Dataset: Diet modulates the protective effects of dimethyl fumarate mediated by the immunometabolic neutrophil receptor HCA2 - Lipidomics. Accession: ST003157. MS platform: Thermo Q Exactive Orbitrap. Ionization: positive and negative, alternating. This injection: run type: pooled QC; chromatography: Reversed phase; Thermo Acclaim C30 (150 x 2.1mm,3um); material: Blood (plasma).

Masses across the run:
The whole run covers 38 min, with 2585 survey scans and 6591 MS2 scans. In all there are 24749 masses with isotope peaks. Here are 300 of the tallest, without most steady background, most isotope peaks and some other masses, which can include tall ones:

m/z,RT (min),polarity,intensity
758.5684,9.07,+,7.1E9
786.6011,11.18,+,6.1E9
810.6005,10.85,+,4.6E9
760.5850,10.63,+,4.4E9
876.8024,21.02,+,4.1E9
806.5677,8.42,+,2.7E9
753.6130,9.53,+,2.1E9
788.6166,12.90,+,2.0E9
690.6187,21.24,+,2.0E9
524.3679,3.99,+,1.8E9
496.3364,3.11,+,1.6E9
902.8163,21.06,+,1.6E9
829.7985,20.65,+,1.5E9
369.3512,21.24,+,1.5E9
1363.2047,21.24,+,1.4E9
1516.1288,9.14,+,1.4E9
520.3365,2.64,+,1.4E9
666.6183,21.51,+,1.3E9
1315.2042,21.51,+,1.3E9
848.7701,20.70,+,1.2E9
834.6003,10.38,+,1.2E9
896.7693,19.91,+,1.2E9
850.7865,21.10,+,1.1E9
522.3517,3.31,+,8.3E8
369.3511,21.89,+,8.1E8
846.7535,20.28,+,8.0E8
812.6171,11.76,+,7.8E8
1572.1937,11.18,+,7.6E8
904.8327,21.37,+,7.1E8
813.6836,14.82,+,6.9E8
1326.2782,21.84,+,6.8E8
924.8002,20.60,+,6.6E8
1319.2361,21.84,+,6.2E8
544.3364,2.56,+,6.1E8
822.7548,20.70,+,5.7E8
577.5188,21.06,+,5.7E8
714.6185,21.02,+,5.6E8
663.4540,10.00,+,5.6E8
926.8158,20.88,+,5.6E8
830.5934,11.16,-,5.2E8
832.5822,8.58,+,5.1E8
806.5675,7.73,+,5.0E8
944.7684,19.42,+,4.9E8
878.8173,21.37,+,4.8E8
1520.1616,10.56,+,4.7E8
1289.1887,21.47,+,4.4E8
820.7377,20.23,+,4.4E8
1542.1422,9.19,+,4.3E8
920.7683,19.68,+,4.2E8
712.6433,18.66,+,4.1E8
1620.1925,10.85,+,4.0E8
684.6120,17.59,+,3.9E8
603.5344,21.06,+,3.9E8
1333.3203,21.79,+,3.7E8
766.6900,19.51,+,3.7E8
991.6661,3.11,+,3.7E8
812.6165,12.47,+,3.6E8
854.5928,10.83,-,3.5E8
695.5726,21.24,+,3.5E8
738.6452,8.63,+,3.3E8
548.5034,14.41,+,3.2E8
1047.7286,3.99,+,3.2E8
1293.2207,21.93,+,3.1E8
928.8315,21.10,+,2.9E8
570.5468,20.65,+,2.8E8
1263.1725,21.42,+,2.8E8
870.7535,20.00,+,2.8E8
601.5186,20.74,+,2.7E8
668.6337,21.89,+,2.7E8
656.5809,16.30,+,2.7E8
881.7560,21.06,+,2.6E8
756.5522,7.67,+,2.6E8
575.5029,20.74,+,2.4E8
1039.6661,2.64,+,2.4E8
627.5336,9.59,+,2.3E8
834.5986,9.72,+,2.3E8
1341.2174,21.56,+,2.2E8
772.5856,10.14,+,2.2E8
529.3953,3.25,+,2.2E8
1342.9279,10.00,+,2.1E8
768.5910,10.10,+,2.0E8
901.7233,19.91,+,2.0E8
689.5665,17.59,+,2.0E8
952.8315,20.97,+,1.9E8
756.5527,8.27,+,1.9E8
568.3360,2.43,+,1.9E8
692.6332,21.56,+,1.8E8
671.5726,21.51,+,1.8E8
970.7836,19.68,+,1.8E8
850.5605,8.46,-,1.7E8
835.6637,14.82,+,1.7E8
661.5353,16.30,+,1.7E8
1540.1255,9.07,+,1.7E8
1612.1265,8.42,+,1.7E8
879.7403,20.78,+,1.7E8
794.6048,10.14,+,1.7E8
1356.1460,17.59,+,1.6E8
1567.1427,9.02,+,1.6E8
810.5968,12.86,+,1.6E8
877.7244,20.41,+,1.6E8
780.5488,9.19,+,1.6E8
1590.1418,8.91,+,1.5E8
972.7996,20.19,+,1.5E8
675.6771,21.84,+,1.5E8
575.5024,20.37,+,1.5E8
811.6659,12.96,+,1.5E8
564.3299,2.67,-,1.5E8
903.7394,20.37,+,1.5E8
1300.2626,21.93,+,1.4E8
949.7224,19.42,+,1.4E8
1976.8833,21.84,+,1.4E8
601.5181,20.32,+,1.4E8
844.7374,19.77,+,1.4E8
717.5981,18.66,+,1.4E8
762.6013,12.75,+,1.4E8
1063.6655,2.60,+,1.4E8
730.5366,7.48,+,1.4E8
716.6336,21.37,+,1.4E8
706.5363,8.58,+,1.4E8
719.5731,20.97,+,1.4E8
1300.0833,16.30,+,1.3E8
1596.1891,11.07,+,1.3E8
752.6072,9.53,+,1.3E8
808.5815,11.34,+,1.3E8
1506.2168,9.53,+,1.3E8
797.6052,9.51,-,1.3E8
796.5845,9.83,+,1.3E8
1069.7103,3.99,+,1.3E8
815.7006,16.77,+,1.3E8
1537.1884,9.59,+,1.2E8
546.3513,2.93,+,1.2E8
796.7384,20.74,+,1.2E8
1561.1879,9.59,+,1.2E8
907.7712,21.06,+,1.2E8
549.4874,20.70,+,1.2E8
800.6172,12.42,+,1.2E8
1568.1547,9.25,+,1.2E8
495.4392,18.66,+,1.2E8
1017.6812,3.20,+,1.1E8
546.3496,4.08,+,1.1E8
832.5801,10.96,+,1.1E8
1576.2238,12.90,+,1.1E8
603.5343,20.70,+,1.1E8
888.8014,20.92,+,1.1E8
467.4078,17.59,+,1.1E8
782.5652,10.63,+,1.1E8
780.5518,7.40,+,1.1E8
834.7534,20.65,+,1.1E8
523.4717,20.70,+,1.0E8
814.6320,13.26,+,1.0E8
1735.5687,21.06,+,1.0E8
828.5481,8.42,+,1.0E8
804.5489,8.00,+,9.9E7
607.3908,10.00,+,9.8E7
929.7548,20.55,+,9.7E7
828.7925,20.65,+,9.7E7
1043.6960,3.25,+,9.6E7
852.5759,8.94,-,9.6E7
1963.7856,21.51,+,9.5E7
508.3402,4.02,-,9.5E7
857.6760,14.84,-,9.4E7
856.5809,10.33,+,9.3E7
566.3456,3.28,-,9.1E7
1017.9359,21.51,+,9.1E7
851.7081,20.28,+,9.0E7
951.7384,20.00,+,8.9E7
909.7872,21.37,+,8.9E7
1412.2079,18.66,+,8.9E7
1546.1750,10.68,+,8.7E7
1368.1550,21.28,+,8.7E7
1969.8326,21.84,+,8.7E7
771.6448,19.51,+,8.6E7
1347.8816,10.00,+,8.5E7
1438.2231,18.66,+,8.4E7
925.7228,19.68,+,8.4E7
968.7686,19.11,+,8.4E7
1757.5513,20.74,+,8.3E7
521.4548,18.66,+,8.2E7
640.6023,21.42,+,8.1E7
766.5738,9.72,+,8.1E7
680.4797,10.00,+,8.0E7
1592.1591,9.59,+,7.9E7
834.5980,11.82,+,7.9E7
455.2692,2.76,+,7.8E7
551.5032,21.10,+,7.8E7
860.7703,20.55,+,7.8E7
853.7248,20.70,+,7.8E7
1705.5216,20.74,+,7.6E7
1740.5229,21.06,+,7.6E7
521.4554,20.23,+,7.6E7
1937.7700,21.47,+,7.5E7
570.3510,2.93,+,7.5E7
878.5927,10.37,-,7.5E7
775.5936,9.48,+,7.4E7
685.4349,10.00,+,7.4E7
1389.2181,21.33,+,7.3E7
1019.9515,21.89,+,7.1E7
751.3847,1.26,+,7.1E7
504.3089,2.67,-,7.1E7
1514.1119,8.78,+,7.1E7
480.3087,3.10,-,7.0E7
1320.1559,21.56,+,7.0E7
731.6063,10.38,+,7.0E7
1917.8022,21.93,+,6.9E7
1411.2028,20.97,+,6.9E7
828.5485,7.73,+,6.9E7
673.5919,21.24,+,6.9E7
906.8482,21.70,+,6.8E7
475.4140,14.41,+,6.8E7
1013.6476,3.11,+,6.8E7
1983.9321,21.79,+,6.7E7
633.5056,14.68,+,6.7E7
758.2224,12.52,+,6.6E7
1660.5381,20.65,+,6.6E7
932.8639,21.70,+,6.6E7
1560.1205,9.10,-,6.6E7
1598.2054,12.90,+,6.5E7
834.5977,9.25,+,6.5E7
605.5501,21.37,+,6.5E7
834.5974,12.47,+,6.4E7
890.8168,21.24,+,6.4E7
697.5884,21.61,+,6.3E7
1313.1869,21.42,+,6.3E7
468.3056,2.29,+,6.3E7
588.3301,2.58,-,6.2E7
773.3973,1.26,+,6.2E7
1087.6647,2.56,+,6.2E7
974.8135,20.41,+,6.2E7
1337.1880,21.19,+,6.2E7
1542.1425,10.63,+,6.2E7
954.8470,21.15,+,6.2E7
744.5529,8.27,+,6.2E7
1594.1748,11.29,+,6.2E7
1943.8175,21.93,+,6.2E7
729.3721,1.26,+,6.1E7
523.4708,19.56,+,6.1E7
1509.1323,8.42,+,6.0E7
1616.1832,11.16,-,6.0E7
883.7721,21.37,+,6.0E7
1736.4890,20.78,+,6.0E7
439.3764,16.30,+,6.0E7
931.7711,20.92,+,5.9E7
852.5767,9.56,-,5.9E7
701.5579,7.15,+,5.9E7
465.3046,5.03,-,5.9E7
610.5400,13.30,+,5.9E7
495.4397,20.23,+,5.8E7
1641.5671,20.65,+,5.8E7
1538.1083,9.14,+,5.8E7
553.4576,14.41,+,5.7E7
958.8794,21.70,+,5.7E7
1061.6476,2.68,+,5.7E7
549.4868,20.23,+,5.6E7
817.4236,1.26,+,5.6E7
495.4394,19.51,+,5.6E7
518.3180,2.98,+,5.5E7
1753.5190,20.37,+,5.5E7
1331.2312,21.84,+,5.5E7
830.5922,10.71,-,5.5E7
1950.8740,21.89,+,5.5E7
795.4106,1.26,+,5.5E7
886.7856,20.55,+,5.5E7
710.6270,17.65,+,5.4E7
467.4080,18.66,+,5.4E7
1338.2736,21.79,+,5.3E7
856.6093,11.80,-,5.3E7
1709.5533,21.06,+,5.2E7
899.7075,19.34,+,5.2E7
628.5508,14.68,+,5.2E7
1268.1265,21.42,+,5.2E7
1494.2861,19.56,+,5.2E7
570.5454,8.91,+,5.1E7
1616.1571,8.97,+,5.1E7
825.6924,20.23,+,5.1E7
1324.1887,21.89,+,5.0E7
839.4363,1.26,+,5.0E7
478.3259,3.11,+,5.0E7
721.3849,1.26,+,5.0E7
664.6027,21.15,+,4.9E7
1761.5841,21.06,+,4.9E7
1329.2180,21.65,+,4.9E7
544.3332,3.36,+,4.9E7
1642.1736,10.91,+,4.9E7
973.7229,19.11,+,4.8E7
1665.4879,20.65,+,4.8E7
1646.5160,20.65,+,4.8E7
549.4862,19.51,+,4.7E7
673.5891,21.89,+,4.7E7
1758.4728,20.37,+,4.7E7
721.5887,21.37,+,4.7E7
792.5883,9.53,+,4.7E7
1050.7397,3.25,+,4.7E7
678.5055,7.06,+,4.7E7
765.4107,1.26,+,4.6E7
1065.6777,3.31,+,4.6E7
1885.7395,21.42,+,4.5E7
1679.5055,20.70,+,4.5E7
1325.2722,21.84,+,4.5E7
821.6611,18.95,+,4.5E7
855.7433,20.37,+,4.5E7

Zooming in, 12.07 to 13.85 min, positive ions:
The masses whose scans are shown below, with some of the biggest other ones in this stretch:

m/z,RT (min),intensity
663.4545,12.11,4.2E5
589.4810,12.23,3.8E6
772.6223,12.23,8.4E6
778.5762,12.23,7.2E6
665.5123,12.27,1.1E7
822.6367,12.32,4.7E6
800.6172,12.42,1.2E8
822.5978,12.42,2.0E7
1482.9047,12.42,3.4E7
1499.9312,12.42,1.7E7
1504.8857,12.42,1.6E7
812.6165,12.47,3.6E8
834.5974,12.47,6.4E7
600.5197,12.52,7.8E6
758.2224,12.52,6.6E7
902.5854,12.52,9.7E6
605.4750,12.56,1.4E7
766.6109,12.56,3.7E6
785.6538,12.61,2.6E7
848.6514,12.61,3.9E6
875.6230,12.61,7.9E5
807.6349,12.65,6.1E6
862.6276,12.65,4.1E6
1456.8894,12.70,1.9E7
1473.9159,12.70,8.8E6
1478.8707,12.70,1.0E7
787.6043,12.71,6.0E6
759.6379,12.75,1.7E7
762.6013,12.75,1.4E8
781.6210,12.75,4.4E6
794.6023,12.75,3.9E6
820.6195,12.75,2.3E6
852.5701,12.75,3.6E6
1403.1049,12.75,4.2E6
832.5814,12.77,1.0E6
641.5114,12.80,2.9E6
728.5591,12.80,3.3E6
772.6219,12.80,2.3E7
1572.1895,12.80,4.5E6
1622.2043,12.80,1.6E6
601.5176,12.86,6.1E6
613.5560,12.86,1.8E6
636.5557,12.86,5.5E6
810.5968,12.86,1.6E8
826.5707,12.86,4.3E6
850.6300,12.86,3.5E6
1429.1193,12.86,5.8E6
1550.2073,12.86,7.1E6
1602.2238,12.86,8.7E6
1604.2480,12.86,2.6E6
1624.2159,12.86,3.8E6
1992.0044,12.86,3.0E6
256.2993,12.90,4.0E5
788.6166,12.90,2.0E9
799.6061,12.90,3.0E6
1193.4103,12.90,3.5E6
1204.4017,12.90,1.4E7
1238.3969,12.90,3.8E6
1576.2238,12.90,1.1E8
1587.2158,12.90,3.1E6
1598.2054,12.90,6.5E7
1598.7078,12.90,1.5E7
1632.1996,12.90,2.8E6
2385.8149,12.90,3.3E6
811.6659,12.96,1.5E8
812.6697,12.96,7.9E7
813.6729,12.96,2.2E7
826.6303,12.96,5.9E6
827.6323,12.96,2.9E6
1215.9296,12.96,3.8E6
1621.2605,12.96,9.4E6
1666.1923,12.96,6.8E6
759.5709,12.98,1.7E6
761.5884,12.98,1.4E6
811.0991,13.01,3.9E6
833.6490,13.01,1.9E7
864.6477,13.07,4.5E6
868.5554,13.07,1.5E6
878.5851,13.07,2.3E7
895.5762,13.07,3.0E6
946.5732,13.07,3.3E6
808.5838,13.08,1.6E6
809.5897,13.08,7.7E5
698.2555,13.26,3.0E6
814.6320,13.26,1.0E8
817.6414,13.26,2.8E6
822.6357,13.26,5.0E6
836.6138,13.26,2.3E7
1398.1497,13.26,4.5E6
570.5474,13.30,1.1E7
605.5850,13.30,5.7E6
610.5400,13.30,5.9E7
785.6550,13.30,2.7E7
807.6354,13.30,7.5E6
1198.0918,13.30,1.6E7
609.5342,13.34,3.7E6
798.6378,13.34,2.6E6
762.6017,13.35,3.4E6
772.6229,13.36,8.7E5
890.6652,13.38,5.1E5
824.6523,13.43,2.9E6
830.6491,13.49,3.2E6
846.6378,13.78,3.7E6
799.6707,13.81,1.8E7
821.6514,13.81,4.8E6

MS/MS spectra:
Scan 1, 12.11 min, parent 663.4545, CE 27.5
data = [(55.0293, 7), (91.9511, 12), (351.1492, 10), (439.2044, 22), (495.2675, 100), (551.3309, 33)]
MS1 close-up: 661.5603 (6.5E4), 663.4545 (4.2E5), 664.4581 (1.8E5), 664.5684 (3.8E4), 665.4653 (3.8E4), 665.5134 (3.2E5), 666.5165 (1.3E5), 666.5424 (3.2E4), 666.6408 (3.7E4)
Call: Likely Tris(2,4-di-tert-butylphenyl)phosphate, CC(C)(C)c1ccc(OP(=O)(Oc2ccc(C(C)(C)C)cc2C(C)(C)C)Oc2ccc(C(C)(C)C)cc2C(C)(C)C)c(C(C)(C)C)c1 or a close isomer (C42H63O4P, [M+H]+). Confidence 0.73. Likely class: Organic phosphoric acids and derivatives.
Peaks:
551.3309 = C34H48O4P+
495.2675 = C30H40O4P+
439.2044 = C26H32O4P+
Structure candidates for C42H63O4P [M+H]+, most likely first:
Tris(2,4-di-tert-butylphenyl)phosphate, CC(C)(C)c1ccc(OP(=O)(Oc2ccc(C(C)(C)C)cc2C(C)(C)C)Oc2ccc(C(C)(C)C)cc2C(C)(C)C)c(C(C)(C)C)c1: 0.39
tris(3,5-ditert-butylphenyl) phosphate, CC(C)(C)c1cc(OP(=O)(Oc2cc(C(C)(C)C)cc(C(C)(C)C)c2)Oc2cc(C(C)(C)C)cc(C(C)(C)C)c2)cc(C(C)(C)C)c1: 0.04
something else: 0.57

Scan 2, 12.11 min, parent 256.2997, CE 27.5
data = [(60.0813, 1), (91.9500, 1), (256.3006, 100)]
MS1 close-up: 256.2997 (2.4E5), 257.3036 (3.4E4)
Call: The ion is C17H38N+.

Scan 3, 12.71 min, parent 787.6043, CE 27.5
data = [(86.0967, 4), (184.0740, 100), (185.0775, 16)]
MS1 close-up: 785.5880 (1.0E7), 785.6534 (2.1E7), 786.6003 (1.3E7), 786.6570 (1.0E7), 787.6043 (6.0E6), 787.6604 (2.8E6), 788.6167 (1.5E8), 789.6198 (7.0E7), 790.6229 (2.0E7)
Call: The ion is C44H85NO8P+. Confidence 0.98. Likely class: Glycerophospholipids. What was isolated is the M+1 isotope of that ion.

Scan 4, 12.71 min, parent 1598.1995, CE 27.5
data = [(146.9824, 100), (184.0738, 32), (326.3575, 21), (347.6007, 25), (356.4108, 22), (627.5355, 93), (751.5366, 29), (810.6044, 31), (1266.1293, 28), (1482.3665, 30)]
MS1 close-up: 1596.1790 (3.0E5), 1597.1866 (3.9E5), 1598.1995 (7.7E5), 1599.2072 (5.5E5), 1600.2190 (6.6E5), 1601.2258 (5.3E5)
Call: The ion is C88H172N2NaO16P2+. This ion alone may not settle the call. Some main peaks are unassigned, so the spectrum may be mixed.

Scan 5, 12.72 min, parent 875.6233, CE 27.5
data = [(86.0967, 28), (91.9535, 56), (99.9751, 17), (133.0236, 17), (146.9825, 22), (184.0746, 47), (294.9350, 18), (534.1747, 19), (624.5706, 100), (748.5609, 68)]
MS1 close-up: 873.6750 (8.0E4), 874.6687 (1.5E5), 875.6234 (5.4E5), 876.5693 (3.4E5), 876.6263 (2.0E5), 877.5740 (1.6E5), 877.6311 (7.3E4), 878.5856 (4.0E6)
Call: Tentative composition C48H89N2NaO8P+. This ion alone may not settle the call. Confidence 0.89.
Peaks:
146.9825 = C2H5NaO4P+
86.0967 = C5H12N+

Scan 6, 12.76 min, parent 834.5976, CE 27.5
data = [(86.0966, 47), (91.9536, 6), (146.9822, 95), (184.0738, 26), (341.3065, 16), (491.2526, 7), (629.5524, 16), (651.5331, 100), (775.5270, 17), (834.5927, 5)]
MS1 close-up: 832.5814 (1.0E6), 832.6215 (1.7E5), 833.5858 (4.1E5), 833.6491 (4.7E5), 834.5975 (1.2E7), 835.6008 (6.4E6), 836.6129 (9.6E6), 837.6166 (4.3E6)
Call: Ion C46H86NNaO8P+, likely [M+Na]+ of C46H86NO8P; structure open. Confidence 0.81. Likely class: Glycerophospholipids.
Peaks:
834.5927 = C46H86NNaO8P+ (precursor)
775.5270 = C43H77NaO8P+ (loss of C3H9N)
491.2526 = C25H41NaO6P+
341.3065 = C21H41O3+
146.9822 = C2H5NaO4P+
86.0966 = C5H12N+

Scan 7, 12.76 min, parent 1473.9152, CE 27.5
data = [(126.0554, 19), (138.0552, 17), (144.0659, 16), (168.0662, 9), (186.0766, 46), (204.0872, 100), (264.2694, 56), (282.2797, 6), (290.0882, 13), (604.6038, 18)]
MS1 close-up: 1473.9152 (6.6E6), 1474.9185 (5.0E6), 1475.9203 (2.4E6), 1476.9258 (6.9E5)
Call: Tentative composition C71H133N4O27+. Confidence 0.57.
Peaks:
290.0882 = C11H16NO8+
282.2797 = C18H36NO+
264.2694 = C18H34N+
204.0872 = C8H14NO5+
186.0766 = C8H12NO4+
168.0662 = C8H10NO3+
144.0659 = C6H10NO3+
138.0552 = C7H8NO2+
126.0554 = C6H8NO2+

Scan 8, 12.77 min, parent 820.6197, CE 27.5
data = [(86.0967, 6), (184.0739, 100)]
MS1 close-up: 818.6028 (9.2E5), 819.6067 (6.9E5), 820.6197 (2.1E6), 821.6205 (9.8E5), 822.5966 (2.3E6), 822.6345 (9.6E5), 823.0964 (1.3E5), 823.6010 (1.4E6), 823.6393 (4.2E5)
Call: Ion C48H87NO7P+, likely [M+H]+ of C48H86NO7P; structure open. Confidence 0.84. Likely class: Glycerophospholipids.
Peaks:
184.0739 = C5H15NO4P+
86.0967 = C5H12N+

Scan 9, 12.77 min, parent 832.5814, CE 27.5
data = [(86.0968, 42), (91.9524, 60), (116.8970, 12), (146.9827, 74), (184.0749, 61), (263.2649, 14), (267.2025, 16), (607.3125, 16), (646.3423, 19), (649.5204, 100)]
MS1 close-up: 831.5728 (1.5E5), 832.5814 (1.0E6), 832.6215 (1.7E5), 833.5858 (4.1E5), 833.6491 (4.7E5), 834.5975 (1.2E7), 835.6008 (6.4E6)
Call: Ion C46H84NNaO8P+, likely [M+Na]+ of C46H84NO8P; structure open. Confidence 0.90. Likely class: Glycerophospholipids. A better scan would help confirm this.
Peaks:
146.9827 = C2H5NaO4P+
86.0968 = C5H12N+

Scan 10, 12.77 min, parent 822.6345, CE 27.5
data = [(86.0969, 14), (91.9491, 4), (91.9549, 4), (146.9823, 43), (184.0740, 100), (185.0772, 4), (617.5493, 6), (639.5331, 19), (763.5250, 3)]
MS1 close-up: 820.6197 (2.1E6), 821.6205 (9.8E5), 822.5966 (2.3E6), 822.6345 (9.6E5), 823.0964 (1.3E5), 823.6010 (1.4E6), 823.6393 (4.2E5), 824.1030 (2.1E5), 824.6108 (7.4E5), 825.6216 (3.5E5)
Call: A weak lead: PC O-40:6, C48H86NO7P, [M+H]+. What was isolated is the M+2 isotope of that ion. Confidence 0.64. The spectrum may be mixed.

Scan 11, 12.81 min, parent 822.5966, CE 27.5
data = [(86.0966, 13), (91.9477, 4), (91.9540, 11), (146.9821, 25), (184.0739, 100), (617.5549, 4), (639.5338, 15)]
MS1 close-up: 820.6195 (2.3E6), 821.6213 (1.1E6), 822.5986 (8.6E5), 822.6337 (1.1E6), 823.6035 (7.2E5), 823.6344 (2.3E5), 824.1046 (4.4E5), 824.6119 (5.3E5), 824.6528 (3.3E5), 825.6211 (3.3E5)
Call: Tentative composition C45H86NNaO8P+. This ion alone may not settle the call. Confidence 0.84. The spectrum may be mixed.
Peaks:
146.9821 = C2H5NaO4P+
86.0966 = C5H12N+

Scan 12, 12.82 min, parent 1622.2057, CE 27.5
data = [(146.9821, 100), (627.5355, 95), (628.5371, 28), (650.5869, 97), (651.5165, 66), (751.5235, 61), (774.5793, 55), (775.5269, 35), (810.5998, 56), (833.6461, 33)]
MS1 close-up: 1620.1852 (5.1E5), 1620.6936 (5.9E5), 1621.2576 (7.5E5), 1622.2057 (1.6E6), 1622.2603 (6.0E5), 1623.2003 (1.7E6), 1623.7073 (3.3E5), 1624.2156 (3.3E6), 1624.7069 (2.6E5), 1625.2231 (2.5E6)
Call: Tentative composition C90H172N2NaO16P2+. This ion alone may not settle the call. Some main peaks are unassigned, so the spectrum may be mixed.

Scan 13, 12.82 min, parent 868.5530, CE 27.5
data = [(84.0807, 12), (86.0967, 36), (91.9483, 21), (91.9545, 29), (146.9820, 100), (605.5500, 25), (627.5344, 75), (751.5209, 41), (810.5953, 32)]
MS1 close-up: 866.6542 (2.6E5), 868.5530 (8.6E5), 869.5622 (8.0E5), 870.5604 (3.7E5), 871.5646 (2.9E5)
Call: By mass alone: 86.0967 C5H12N+, 84.0807 C5H10N+. Possible markers: 86.0967 (leucine or isoleucine immonium).

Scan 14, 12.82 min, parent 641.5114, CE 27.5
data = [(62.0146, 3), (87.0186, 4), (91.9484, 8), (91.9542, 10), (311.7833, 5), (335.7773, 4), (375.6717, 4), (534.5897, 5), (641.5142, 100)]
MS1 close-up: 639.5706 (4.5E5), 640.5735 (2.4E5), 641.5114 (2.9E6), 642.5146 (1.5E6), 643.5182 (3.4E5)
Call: The ion is C39H70NaO5+. This ion alone may not settle the call.

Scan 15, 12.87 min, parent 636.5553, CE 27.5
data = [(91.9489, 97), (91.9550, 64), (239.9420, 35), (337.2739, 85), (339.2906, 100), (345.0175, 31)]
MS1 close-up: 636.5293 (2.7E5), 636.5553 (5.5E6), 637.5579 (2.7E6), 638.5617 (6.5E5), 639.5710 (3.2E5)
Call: Ion C39H74NO5+, likely [M+NH4]+ of C39H70O5; structure open.

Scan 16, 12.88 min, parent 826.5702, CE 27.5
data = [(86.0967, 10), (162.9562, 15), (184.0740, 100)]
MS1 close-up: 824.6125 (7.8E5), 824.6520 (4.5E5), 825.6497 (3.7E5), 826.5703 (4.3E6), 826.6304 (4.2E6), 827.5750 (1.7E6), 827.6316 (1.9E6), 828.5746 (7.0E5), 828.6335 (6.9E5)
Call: Probably PC 36:1, C44H86NO8P, as [M+K]+. This ion alone may not settle the call. Confidence 0.90.
Peaks:
162.9562 = C2H5KO4P+
86.0967 = C5H12N+

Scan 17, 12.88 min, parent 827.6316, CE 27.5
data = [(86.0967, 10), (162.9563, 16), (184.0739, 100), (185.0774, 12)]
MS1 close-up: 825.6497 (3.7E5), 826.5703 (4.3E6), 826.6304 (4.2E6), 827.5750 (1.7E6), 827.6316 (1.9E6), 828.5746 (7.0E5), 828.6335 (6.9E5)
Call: Probably PC 38:4, C46H84NO8P, as [M+NH4]+. This ion alone may not settle the call. Confidence 0.71.
Peaks:
184.0739 = C5H15NO4P+
86.0967 = C5H12N+

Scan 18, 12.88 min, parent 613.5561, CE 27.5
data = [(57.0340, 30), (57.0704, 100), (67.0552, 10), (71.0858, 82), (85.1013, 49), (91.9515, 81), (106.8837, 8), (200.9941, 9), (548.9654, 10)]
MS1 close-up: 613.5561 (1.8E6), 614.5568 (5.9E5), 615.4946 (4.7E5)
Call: By mass alone: 85.1013 C6H13+, 71.0858 C5H11+, 67.0552 C5H7+, 57.0704 C4H9+, 57.0340 C3H5O+.

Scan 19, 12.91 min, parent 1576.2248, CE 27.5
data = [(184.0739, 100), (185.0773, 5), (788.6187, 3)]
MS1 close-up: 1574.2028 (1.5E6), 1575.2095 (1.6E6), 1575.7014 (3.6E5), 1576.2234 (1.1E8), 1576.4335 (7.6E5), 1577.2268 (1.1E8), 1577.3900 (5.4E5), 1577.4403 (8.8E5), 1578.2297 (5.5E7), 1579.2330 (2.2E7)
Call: Appears at about the same time as scan 16, and the two masses fit one molecule, C44H86NO8P, as [M+K]+ there and [2M+H]+ here. [2M+H]+ of PC 36:1, C44H86NO8P. This ion alone may not settle the call. Confidence 0.91.
Peaks:
184.0739 = C5H15NO4P+

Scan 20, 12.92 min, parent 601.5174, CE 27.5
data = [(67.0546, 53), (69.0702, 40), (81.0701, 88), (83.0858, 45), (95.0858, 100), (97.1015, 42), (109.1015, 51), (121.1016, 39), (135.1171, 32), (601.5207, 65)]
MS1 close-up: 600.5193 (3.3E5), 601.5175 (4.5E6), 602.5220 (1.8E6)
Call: Ion C39H69O4+, likely [M+H-H2O]+ of C39H70O5; structure open. Confidence 0.90. Likely class: Glycerolipids.
Peaks:
601.5207 = C39H69O4+ (precursor)
135.1171 = C10H15+
121.1016 = C9H13+
109.1015 = C8H13+
97.1015 = C7H13+
95.0858 = C7H11+
83.0858 = C6H11+
81.0701 = C6H9+
69.0702 = C5H9+
67.0546 = C5H7+

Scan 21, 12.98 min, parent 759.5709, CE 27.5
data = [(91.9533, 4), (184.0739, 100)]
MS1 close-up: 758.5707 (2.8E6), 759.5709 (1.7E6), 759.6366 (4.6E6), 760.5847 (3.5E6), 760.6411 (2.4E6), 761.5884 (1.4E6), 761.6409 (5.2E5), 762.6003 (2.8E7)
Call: [M+H]+ of PC 34:2, C42H80NO8P. What was isolated is the M+1 isotope of that ion. Confidence 0.93. The spectrum may be mixed.

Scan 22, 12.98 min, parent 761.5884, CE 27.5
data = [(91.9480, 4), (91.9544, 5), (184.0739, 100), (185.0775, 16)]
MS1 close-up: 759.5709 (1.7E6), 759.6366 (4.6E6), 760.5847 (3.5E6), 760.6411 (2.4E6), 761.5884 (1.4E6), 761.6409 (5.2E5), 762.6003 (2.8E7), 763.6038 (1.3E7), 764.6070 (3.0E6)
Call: Probably PC 34:1, C42H82NO8P, as [M+H]+. What was isolated is the M+1 isotope of that ion. Confidence 0.87.

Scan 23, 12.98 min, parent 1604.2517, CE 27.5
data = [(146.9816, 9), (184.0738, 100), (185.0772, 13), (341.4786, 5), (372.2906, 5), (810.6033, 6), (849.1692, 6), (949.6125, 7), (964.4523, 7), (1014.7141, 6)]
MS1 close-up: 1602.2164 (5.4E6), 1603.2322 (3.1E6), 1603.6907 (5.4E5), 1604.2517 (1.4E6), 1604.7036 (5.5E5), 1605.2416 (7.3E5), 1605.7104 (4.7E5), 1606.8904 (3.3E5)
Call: [2M+H]+ of PC 37:1, C45H88NO8P. This ion alone may not settle the call. Confidence 0.91.
Peaks:
372.2906 = C24H38NO2+
184.0738 = C5H15NO4P+

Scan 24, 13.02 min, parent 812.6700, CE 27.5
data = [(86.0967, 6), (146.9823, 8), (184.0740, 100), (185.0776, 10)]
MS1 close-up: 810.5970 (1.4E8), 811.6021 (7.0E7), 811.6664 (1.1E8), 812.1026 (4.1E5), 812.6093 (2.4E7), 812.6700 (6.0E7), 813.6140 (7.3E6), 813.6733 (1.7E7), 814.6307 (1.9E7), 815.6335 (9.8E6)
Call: Probably SM 42:3;O2, C47H91N2O6P, as [M+H]+. What was isolated is the M+1 isotope of that ion. Confidence 0.87.

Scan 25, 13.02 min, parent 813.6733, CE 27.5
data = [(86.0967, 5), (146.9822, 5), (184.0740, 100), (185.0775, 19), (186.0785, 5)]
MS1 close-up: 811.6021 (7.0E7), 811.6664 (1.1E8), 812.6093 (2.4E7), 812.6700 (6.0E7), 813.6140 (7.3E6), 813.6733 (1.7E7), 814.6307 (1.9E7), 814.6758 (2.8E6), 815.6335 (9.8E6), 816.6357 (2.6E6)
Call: A weak lead: SM 42:3;O2, C47H91N2O6P, [M+H]+. What was isolated is the M+2 isotope of that ion. Confidence 0.69.

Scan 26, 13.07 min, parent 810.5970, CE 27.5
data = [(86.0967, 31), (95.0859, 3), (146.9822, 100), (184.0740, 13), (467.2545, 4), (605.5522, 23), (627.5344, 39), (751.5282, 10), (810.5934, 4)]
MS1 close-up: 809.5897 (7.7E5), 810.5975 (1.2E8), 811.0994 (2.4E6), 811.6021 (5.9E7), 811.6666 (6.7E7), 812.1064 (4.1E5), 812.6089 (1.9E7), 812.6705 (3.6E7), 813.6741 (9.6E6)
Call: Elutes with scan 16, and the two masses fit one molecule, C44H86NO8P, as [M+K]+ there and [M+Na]+ here. [M+Na]+ of PC 36:1, C44H86NO8P. This ion alone may not settle the call. Confidence 0.92.
Peaks:
810.5934 = C44H86NNaO8P+ (precursor)
751.5282 = C41H77NaO8P+ (loss of C3H9N)
146.9822 = C2H5NaO4P+
86.0967 = C5H12N+

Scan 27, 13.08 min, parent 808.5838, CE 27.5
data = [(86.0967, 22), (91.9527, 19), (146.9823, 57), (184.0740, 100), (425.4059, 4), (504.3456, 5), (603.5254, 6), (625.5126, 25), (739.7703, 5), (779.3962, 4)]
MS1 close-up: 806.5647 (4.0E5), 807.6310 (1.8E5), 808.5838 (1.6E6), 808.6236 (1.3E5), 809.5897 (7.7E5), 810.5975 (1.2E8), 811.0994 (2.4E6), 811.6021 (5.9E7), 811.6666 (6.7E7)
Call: Tentative composition C44H84NNaO8P+. Confidence 0.75. Likely class: Glycerophospholipids. A better scan would help confirm this.
Peaks:
146.9823 = C2H5NaO4P+
86.0967 = C5H12N+

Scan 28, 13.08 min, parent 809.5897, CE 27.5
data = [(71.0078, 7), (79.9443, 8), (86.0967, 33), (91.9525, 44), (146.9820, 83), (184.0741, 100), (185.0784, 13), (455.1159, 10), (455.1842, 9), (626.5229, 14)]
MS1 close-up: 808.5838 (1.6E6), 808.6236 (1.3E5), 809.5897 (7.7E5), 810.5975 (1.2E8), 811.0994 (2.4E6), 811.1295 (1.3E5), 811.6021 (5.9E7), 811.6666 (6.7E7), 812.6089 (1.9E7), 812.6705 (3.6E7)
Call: Tentative composition C44H84NNaO8P+. Confidence 0.68. Likely class: Glycerophospholipids. What was isolated is the M+1 isotope of that ion.

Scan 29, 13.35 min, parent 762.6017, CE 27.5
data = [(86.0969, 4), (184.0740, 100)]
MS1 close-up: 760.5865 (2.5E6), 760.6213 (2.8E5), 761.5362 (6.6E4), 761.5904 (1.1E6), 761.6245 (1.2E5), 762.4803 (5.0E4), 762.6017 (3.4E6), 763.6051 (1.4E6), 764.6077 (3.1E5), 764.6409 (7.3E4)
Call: phosphatidylcholine; PC 34:0; C42H84NO8P; [M+H]+. Only the total of carbons and double bonds is known.
Peaks:
184.0740 = C5H15NO4P+

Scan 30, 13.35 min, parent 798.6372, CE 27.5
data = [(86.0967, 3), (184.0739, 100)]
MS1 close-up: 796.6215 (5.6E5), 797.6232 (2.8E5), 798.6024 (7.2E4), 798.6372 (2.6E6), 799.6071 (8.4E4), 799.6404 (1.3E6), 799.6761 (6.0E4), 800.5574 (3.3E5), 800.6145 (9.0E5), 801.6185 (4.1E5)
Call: Level 3: PC O-38:3 | C46H88NO7P | [M+H]+. Only the total of carbons and double bonds is known.
Peaks:
184.0739 = C5H15NO4P+

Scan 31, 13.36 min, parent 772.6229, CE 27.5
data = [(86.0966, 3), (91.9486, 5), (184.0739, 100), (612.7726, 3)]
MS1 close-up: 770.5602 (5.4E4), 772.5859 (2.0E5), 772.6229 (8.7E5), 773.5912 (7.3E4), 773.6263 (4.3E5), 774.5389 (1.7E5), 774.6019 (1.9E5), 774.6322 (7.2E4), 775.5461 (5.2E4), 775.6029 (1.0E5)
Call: ether phosphatidylcholine; PC O-36:2; C44H86NO7P; [M+H]+.
Peaks:
184.0739 = C5H15NO4P+

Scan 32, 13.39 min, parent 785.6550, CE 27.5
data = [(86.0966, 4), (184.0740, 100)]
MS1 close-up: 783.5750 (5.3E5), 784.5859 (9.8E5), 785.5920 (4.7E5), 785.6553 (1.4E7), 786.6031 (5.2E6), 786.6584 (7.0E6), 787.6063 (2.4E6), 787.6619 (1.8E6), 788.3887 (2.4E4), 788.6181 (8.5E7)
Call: SM 40:2;O2, C45H89N2O6P, [M+H]+; sphingomyelin by its class-specific fragments. Only the total of carbons and double bonds is known.
Peaks:
184.0740 = C5H15NO4P+

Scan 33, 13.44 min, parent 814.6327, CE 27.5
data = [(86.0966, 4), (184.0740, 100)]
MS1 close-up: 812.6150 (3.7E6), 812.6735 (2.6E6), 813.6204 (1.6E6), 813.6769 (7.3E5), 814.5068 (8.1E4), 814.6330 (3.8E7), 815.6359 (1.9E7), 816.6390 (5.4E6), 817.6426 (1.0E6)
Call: Ion C46H89NO8P+, likely [M+H]+ of C46H88NO8P; structure open. Confidence 1.00. Likely class: Glycerophospholipids.
Peaks:
184.0740 = C5H15NO4P+
86.0966 = C5H12N+

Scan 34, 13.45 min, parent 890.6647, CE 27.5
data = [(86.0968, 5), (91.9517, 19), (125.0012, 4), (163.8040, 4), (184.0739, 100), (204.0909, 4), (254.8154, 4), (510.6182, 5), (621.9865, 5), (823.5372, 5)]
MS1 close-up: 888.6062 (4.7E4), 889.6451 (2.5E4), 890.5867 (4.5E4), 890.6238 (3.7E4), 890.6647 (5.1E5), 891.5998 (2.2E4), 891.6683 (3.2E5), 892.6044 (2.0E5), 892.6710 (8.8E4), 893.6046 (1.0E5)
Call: Lipid: PC 44:6 (C52H92NO8P, [M+H]+).
Peaks:
184.0739 = C5H15NO4P+
125.0012 = C2H6O4P+
86.0968 = C5H12N+

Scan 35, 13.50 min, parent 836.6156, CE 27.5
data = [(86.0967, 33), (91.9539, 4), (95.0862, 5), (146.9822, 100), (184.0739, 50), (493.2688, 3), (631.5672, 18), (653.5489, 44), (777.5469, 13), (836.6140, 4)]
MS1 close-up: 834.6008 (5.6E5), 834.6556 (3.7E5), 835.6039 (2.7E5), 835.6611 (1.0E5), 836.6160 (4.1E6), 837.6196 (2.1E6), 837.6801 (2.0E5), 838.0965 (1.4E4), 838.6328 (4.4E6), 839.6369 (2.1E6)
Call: Appears at about the same time as scan 33, and the two masses fit one molecule, C46H88NO8P, as [M+H]+ there and [M+Na]+ here. That would make the ion C46H88NNaO8P+.
Peaks:
836.6140 = C46H88NNaO8P+ (precursor)
777.5469 = C43H79NaO8P+ (loss of C3H9N)
146.9822 = C2H5NaO4P+
95.0862 = C7H11+
86.0967 = C5H12N+

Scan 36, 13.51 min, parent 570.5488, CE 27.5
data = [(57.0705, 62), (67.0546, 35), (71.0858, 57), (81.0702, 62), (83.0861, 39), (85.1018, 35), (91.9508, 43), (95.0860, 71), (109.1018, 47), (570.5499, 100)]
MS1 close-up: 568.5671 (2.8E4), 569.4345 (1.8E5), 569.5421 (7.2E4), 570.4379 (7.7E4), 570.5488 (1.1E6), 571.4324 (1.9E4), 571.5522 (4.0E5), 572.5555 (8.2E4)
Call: By mass alone: 109.1018 C8H13+, 95.0860 C7H11+, 85.1018 C6H13+, 83.0861 C6H11+, 81.0702 C6H9+, 71.0858 C5H11+, 67.0546 C5H7+, 57.0705 C4H9+. Tentative formulas, best first: C35H72NO4+ 0.37.

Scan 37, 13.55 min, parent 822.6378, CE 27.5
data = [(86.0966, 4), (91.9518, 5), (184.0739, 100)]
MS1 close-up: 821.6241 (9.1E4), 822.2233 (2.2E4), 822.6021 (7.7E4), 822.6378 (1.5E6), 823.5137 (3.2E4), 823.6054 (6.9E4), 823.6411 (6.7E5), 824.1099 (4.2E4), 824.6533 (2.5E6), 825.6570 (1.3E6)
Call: Level 3: PC O-40:5 | C48H88NO7P | [M+H]+. Sum composition; the individual chains are not resolved.
Peaks:
184.0739 = C5H15NO4P+

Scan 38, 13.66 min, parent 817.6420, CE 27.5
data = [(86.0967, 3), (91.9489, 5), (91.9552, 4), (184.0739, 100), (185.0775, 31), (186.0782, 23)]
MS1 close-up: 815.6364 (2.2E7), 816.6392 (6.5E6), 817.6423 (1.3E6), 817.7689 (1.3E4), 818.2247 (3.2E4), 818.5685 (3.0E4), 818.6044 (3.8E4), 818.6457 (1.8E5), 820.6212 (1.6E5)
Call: Tentative composition C45H90N2O8P+.
Peaks:
184.0739 = C5H15NO4P+

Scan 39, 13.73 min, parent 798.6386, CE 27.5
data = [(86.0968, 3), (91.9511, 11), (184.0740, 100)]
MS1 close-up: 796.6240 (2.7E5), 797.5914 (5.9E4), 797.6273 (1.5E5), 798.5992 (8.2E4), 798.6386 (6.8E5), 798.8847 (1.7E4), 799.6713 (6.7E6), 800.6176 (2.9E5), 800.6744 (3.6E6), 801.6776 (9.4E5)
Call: Lipid: PC O-38:3 (C46H88NO7P, [M+H]+). Only the total of carbons and double bonds is known.
Peaks:
184.0740 = C5H15NO4P+

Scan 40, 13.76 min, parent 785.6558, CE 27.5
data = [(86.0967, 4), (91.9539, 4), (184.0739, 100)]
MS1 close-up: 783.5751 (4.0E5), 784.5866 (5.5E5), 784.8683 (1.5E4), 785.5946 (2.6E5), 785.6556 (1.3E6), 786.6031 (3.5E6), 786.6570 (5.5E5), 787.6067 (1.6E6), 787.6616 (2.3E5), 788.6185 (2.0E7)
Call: sphingomyelin; SM 40:2;O2; C45H89N2O6P; [M+H]+.
Peaks:
184.0739 = C5H15NO4P+
86.0967 = C5H12N+

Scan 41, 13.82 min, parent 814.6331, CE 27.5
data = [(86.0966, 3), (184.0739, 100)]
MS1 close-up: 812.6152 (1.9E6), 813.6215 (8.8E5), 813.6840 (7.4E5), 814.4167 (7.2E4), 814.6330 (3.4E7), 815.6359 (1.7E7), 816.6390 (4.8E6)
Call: Ion C46H89NO8P+, likely [M+H]+ of C46H88NO8P; structure open. Confidence 1.00. Likely class: Glycerophospholipids.
Peaks:
184.0739 = C5H15NO4P+

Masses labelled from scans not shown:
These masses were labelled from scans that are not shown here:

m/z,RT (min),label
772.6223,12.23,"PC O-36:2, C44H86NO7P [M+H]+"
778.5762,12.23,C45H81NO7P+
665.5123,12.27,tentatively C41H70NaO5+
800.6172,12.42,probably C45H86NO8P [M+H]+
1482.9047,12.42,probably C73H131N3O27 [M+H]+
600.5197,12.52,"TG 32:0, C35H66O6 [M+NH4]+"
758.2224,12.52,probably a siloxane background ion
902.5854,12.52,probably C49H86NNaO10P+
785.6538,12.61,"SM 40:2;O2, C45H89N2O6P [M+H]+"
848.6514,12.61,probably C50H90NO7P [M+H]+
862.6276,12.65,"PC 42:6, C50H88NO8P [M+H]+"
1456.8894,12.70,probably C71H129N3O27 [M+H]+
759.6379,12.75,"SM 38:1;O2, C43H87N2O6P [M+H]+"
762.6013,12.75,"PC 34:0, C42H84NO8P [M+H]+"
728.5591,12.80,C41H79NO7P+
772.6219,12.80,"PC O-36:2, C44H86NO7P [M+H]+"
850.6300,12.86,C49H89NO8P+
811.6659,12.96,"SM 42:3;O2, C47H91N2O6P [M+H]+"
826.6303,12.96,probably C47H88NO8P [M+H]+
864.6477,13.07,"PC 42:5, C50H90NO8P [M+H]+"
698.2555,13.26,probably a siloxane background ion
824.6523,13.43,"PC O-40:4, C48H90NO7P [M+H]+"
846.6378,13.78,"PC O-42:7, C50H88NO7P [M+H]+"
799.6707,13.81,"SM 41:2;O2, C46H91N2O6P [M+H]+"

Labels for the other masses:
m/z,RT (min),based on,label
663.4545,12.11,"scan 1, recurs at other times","likely Tris(2,4-di-tert-butylphenyl)phosphate or an isomer, C42H63O4P [M+H]+, usually a lab contaminant (perhaps background, or a peak's tail)"
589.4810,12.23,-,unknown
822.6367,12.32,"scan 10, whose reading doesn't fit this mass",unknown
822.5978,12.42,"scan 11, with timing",probably [M+Na]+ of the molecule that gives 800.6172 (C45H86NO8P)
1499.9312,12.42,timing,probably [M+NH4]+ of the molecule that gives 1482.9047 (C73H131N3O27)
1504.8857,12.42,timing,probably [M+Na]+ of the molecule that gives 1482.9047 (C73H131N3O27)
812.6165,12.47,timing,probably [M+H]+ of the molecule that gives 834.5974 (C46H86NO8P)
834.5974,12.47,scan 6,probably C46H86NO8P [M+Na]+
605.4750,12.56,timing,probably [M+Na]+ of the molecule that gives 600.5197 (TG 32:0)
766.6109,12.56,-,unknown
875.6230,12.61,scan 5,tentatively C48H89N2NaO8P+
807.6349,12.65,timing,probably [M+Na]+ of the molecule that gives 785.6538 (SM 40:2;O2)
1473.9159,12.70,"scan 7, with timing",probably [M+NH4]+ of the molecule that gives 1456.8894 (C71H129N3O27)
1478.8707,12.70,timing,probably [M+Na]+ of the molecule that gives 1456.8894 (C71H129N3O27)
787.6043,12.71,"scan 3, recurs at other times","perhaps an isotope peak of C44H85NO8P+ (perhaps background, or a peak's tail)"
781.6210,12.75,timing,probably [M+Na]+ of the molecule that gives 759.6379 (SM 38:1;O2)
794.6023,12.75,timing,probably [M+Na]+ of the molecule that gives 772.6219 (PC O-36:2)
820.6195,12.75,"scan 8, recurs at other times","probably C48H86NO7P [M+H]+ (perhaps background, or a peak's tail)"
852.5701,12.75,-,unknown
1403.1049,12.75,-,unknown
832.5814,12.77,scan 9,probably C46H84NO8P [M+Na]+
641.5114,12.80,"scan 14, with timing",probably [M+Na]+ of the molecule that gives 636.5557 (C39H70O5)
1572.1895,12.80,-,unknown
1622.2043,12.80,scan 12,tentatively C90H172N2NaO16P2+ (the spectrum may be mixed)
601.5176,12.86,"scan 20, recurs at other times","probably C39H70O5 [M+H-H2O]+ (perhaps background, or a peak's tail)"
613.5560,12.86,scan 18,unknown
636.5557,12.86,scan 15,probably C39H70O5 [M+NH4]+
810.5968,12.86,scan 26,"likely PC 36:1, C44H86NO8P [M+Na]+"
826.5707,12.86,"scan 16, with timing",probably [M+K]+ of the molecule that gives 810.5968 (likely PC 36:1)
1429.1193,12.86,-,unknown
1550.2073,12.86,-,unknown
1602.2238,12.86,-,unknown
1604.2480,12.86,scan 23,"likely PC 37:1, C45H88NO8P [2M+H]+"
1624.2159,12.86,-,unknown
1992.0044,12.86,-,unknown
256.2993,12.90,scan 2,probably C17H38N+
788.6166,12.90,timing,probably [M+H]+ of the molecule that gives 810.5968 (likely PC 36:1)
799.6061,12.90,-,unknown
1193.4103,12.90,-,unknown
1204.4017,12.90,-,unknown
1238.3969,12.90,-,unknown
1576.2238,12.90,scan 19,"likely PC 36:1, C44H86NO8P [2M+H]+"
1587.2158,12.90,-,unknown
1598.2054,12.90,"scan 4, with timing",probably [2M+Na]+ of the molecule that gives 810.5968 (likely PC 36:1)
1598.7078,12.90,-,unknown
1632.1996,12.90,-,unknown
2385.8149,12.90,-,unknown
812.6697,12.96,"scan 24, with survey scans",probably an isotope peak of 811.6659
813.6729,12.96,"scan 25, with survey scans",probably an isotope peak of 811.6659
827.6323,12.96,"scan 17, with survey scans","probably an isotope peak of 826.6303, and not the ion that its scan alone suggests"
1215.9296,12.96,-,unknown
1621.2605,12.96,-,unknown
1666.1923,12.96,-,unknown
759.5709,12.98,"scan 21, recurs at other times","perhaps an isotope peak of C42H81NO8P+ (perhaps background, or a peak's tail)"
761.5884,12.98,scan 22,perhaps an isotope peak of C42H83NO8P+
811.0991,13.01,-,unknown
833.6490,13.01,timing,probably [M+Na]+ of the molecule that gives 811.6659 (SM 42:3;O2)
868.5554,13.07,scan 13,unknown
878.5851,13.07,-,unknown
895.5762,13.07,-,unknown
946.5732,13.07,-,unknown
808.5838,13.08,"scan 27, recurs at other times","tentatively C44H84NNaO8P+ (perhaps background, or a peak's tail)"
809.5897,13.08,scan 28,perhaps an isotope peak of C44H84NNaO8P+
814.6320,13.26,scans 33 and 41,probably C46H88NO8P [M+H]+
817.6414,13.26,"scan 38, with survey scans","probably an isotope peak of 814.6320, and not the ion that its scan alone suggests"
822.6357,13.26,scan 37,"PC O-40:5, C48H88NO7P [M+H]+"
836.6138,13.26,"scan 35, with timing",probably [M+Na]+ of the molecule that gives 814.6320 (C46H88NO8P)
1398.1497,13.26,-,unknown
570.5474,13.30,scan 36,unknown
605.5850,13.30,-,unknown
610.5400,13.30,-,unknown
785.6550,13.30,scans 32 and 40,"SM 40:2;O2, C45H89N2O6P [M+H]+"
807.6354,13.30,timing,probably [M+Na]+ of the molecule that gives 785.6550 (SM 40:2;O2)
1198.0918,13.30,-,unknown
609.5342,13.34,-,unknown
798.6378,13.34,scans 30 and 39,"PC O-38:3, C46H88NO7P [M+H]+"
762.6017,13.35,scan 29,"PC 34:0, C42H84NO8P [M+H]+"
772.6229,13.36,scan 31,"PC O-36:2, C44H86NO7P [M+H]+"
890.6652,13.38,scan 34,"PC 44:6, C52H92NO8P [M+H]+"
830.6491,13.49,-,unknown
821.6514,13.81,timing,probably [M+Na]+ of the molecule that gives 799.6707 (SM 41:2;O2)

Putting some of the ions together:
- At 12.42 min, 2 masses probably come from one molecule, C45H86NO8P: 800.6172 [M+H]+ and 822.5978 [M+Na]+.
- At 12.42 min, 3 masses probably come from one molecule, C73H131N3O27: 1482.9047 [M+H]+, 1504.8857 [M+Na]+ and 1499.9312 [M+NH4]+.
- At 12.47 min, 2 masses probably come from one molecule, C46H86NO8P: 834.5974 [M+Na]+ and 812.6165 [M+H]+.
- At 12.52 min, 2 masses probably come from one molecule, TG 32:0 (C35H66O6): 600.5197 [M+NH4]+ and 605.4750 [M+Na]+.
- At 12.61 min, 2 masses probably come from one molecule, SM 40:2;O2 (C45H89N2O6P): 785.6538 [M+H]+ and 807.6349 [M+Na]+.
- At 12.70 min, 3 masses probably come from one molecule, C71H129N3O27: 1456.8894 [M+H]+, 1478.8707 [M+Na]+ and 1473.9159 [M+NH4]+.
- At 12.75 min, 2 masses probably come from one molecule, SM 38:1;O2 (C43H87N2O6P): 759.6379 [M+H]+ and 781.6210 [M+Na]+.
- At 12.80 min, 2 masses probably come from one molecule, PC O-36:2 (C44H86NO7P): 772.6219 [M+H]+ and 794.6023 [M+Na]+.
- At 12.86 min, 4 masses probably come from one molecule, likely PC 36:1 (C44H86NO8P): 810.5968 [M+Na]+, 788.6166 [M+H]+, 826.5707 [M+K]+ and 1598.2054 [2M+Na]+.
- At 12.86 min, 2 masses probably come from one molecule, C39H70O5: 636.5557 [M+NH4]+ and 641.5114 [M+Na]+.
- At 12.96 min, 2 masses probably come from one molecule, SM 42:3;O2 (C47H91N2O6P): 811.6659 [M+H]+ and 833.6490 [M+Na]+.
- At 13.26 min, 2 masses probably come from one molecule, C46H88NO8P: 814.6320 [M+H]+ and 836.6138 [M+Na]+.
- At 13.30 min, 2 masses probably come from one molecule, SM 40:2;O2 (C45H89N2O6P): 785.6550 [M+H]+ and 807.6354 [M+Na]+.
- At 13.81 min, 2 masses probably come from one molecule, SM 41:2;O2 (C46H91N2O6P): 799.6707 [M+H]+ and 821.6514 [M+Na]+.